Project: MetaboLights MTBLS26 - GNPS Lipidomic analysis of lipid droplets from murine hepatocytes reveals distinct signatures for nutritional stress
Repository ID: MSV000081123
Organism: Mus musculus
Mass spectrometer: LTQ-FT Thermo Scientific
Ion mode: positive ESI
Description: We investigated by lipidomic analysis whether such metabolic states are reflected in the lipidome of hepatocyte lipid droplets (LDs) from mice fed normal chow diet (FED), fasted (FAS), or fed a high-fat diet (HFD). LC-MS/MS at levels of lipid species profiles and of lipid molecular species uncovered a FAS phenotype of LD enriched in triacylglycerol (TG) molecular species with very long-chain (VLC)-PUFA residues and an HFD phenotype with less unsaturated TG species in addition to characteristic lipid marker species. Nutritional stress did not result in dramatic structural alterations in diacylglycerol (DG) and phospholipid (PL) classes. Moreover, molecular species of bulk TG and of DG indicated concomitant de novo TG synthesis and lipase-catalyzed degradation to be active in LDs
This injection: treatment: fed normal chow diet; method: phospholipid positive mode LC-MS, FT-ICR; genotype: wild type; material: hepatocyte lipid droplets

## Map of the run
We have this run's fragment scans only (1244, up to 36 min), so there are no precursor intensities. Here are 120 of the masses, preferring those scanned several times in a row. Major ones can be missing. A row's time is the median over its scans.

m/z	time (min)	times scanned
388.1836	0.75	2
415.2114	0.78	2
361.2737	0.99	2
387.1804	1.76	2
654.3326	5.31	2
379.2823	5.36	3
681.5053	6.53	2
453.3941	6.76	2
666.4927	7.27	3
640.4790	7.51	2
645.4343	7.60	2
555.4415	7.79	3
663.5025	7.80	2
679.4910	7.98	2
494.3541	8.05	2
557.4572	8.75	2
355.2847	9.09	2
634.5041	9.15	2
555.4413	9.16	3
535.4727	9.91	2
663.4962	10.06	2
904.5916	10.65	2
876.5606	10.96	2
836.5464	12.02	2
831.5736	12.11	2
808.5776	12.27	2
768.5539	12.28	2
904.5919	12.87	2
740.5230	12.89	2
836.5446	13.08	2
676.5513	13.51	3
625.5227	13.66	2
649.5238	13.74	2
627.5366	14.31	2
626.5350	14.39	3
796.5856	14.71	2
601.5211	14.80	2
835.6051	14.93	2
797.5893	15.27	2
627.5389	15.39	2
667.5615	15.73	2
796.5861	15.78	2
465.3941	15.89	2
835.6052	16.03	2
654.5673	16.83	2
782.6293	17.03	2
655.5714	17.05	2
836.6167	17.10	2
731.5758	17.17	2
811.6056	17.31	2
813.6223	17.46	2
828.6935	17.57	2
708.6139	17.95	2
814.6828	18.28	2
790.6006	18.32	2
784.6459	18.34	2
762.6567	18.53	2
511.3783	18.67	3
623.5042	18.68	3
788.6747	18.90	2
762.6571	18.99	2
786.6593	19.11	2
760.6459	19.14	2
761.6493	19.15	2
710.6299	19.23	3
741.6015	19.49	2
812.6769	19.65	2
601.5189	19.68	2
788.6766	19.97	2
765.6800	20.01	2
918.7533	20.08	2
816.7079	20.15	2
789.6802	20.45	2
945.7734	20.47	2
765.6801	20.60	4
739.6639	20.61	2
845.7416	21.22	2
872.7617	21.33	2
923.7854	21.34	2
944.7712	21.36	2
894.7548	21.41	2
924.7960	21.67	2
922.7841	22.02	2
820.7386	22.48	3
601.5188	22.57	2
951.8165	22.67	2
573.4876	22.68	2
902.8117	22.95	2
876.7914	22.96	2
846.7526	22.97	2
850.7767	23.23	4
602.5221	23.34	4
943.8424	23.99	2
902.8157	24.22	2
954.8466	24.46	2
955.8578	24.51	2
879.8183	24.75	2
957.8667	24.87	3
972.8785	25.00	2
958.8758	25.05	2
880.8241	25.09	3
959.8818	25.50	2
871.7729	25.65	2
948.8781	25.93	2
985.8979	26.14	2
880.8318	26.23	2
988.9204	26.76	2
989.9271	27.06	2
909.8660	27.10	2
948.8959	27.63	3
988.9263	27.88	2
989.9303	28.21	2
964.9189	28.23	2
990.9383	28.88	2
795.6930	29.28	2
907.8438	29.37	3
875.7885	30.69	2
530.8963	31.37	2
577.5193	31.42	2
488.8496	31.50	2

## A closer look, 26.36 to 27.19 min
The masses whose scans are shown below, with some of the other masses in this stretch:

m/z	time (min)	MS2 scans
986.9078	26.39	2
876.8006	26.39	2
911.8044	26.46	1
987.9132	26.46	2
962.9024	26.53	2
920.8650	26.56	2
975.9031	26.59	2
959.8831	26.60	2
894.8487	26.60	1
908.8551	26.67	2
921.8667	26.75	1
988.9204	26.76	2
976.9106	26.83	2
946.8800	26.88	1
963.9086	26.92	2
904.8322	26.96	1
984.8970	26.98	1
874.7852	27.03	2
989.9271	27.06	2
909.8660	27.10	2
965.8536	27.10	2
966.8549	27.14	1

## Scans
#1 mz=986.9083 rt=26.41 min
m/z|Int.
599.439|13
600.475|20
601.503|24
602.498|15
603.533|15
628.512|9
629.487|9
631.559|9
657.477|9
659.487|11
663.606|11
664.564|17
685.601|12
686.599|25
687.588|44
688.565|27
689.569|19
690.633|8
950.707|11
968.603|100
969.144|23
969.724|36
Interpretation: Tentative composition C63H120NO6+. Much of the strong signal is not assigned to this ion.

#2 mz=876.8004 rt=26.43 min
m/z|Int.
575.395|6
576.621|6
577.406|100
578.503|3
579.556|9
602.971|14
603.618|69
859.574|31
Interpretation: Tentative composition C55H106NO6+. This scan alone may not settle the call. Much of the strong signal is not assigned to this ion.

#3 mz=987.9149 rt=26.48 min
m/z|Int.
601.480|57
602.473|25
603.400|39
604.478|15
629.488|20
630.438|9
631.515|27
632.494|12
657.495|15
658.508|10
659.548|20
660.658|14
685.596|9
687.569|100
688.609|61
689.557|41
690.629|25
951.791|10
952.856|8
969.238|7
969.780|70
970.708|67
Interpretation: Tentative composition C63H120NO6+. What was isolated is the M+1 isotope of that ion.

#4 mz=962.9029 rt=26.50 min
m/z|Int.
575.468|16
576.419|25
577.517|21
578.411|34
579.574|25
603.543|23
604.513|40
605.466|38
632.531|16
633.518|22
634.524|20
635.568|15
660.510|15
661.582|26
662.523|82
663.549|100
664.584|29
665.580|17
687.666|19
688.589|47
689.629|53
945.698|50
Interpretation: Tentative composition C61H118NO6+. What was isolated is the M+2 isotope of that ion.

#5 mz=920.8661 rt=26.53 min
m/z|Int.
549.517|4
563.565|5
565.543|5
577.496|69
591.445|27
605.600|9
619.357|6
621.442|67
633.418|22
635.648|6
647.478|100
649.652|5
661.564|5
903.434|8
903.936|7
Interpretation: Tentative composition C58H114NO6+. Much of the strong signal is not assigned to this ion.

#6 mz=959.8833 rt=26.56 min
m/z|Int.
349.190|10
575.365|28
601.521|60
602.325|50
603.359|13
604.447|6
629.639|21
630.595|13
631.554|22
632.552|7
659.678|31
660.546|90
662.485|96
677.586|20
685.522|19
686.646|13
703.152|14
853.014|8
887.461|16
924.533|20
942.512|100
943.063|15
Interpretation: Tentative composition C61H116NO6+. What was isolated is the M+1 isotope of that ion.

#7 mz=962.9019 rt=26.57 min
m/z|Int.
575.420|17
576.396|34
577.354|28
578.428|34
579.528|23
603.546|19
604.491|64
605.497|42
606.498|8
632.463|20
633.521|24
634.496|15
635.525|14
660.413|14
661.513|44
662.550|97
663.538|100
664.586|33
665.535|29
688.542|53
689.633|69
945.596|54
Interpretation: Tentative composition C61H118NO6+. What was isolated is the M+2 isotope of that ion.

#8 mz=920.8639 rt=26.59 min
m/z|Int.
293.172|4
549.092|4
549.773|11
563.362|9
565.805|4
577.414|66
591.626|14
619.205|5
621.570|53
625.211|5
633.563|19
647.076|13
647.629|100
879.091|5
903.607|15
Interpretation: Tentative composition C58H114NO6+.
Fragment ions:
  647.629 C43H83O3+

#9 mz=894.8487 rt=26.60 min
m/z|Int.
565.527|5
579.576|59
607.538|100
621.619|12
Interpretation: Tentative composition C56H112NO6+. Much of the strong signal is not assigned to this ion.

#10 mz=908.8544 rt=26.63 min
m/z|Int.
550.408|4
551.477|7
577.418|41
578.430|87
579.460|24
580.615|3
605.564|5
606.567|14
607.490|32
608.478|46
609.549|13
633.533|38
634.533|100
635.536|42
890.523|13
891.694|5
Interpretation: Tentative composition C57H112NO6+. What was isolated is the M+2 isotope of that ion.

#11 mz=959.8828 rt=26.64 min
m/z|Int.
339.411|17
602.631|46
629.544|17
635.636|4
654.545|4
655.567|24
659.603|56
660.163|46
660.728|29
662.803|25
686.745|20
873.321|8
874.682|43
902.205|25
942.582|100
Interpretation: Tentative composition C61H116NO6+. What was isolated is the M+1 isotope of that ion.

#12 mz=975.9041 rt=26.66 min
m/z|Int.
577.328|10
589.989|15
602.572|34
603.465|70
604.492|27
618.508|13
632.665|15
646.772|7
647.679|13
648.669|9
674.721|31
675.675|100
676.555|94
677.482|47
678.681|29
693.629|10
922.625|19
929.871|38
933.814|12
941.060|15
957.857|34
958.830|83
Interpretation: Tentative composition C61H119N2O6+. This ion alone may not settle the call. Much of the strong signal is not assigned to this ion.

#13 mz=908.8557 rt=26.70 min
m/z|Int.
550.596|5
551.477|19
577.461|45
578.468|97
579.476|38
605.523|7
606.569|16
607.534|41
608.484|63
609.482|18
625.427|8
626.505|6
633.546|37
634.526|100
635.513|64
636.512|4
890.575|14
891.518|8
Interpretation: Tentative composition C57H112NO6+. What was isolated is the M+2 isotope of that ion.

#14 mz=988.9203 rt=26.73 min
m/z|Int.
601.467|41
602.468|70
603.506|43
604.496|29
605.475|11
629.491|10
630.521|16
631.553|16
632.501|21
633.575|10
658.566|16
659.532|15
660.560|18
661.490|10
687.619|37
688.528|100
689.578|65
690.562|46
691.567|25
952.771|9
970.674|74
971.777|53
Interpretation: Tentative composition C63H122NO6+. Much of the strong signal is not assigned to this ion.

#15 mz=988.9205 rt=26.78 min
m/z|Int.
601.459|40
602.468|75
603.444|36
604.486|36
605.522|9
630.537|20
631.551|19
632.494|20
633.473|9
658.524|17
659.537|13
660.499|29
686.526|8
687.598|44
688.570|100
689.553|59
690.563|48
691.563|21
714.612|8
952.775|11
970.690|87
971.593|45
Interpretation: Tentative composition C63H122NO6+. This scan alone may not settle the call. Much of the strong signal is not assigned to this ion.

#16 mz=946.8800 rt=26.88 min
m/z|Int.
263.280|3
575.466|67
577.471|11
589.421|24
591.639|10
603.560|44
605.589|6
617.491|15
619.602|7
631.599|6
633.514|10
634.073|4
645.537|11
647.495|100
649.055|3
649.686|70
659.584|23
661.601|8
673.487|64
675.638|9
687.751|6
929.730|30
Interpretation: Tentative composition C60H116NO6+. Much of the strong signal is not assigned to this ion.

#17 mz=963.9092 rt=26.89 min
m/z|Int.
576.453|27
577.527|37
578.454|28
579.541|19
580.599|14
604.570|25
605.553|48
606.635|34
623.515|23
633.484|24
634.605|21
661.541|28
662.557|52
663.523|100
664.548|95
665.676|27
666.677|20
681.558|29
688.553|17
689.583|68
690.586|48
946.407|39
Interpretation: Tentative composition C60H119N2O6+. This ion alone may not settle the call. Much of the strong signal is not assigned to this ion.

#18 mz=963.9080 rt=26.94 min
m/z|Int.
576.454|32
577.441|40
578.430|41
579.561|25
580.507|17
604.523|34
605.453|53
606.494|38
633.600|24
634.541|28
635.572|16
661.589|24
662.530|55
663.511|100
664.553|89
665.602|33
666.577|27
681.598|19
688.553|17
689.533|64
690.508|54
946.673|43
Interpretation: Tentative composition C61H120NO6+. What was isolated is the M+1 isotope of that ion.

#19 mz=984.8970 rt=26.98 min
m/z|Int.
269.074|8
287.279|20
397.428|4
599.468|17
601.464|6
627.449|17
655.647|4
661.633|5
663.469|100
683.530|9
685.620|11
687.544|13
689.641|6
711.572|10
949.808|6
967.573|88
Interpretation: Tentative composition C63H118NO6+. Much of the strong signal is not assigned to this ion.

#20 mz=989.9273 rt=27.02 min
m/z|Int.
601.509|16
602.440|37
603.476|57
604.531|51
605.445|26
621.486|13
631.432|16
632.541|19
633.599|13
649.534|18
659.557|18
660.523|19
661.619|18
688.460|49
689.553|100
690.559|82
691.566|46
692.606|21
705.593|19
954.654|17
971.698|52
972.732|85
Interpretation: Tentative composition C63H122NO6+. What was isolated is the M+1 isotope of that ion.

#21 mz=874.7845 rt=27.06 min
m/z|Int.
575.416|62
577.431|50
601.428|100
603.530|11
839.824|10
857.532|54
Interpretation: Tentative composition C55H104NO6+. Much of the strong signal is not assigned to this ion.

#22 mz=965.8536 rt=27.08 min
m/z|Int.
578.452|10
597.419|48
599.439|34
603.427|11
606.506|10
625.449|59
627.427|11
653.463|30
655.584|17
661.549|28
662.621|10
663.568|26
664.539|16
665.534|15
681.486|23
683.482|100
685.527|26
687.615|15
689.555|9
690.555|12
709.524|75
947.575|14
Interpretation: Tentative composition C63H113O6+. This scan alone may not settle the call. Much of the strong signal is not assigned to this ion.

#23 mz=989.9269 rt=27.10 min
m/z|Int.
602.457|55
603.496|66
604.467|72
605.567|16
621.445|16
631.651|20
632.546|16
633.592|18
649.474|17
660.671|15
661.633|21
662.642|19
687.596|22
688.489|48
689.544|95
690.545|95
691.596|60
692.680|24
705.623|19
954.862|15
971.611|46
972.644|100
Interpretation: Tentative composition C63H122NO6+. What was isolated is the M+1 isotope of that ion.

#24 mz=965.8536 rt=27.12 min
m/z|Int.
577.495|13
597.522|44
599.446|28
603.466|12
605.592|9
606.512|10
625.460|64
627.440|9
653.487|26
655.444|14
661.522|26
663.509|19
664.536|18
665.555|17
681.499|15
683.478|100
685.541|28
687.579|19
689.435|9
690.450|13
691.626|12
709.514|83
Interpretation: Tentative composition C63H113O6+. This scan alone may not settle the call. Much of the strong signal is not assigned to this ion.

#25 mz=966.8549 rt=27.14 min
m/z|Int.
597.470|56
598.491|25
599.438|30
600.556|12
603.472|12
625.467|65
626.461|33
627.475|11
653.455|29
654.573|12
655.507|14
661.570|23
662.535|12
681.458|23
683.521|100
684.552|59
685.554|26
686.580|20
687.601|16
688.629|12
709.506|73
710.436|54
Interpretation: Tentative composition C63H113O6+. What was isolated is the M+1 isotope of that ion.

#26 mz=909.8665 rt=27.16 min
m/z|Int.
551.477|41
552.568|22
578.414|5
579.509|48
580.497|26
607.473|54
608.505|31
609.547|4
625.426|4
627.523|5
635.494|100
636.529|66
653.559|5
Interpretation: Tentative composition C57H114NO6+. What was isolated is the M+1 isotope of that ion.

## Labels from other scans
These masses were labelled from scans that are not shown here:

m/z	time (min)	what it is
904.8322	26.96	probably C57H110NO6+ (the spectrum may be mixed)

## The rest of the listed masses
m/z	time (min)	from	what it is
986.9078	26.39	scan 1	tentatively C63H120NO6+ (the spectrum may be mixed)
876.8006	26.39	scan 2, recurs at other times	tentatively C55H106NO6+ (the spectrum may be mixed) (perhaps background, or a peak's tail)
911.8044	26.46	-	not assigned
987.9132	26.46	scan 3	perhaps an isotope peak of C63H120NO6+
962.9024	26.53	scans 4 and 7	perhaps an isotope peak of C61H118NO6+
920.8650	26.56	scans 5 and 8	tentatively C58H114NO6+ (the spectrum may be mixed)
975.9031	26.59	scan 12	tentatively C61H119N2O6+ (the spectrum may be mixed)
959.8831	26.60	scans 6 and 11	perhaps an isotope peak of C61H116NO6+
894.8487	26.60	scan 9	tentatively C56H112NO6+ (the spectrum may be mixed)
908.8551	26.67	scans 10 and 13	perhaps an isotope peak of C57H112NO6+
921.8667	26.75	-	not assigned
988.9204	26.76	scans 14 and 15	tentatively C63H122NO6+ (the spectrum may be mixed)
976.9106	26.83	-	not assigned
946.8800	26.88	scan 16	tentatively C60H116NO6+ (the spectrum may be mixed)
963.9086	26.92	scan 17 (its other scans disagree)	tentatively C60H119N2O6+ (the spectrum may be mixed)
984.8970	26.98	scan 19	tentatively C63H118NO6+ (the spectrum may be mixed)
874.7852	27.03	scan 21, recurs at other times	tentatively C55H104NO6+ (the spectrum may be mixed) (perhaps background, or a peak's tail)
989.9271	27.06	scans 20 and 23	perhaps an isotope peak of C63H122NO6+
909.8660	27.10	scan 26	perhaps an isotope peak of C57H114NO6+
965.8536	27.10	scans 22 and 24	tentatively C63H113O6+ (the spectrum may be mixed)
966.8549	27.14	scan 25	perhaps an isotope peak of C63H113O6+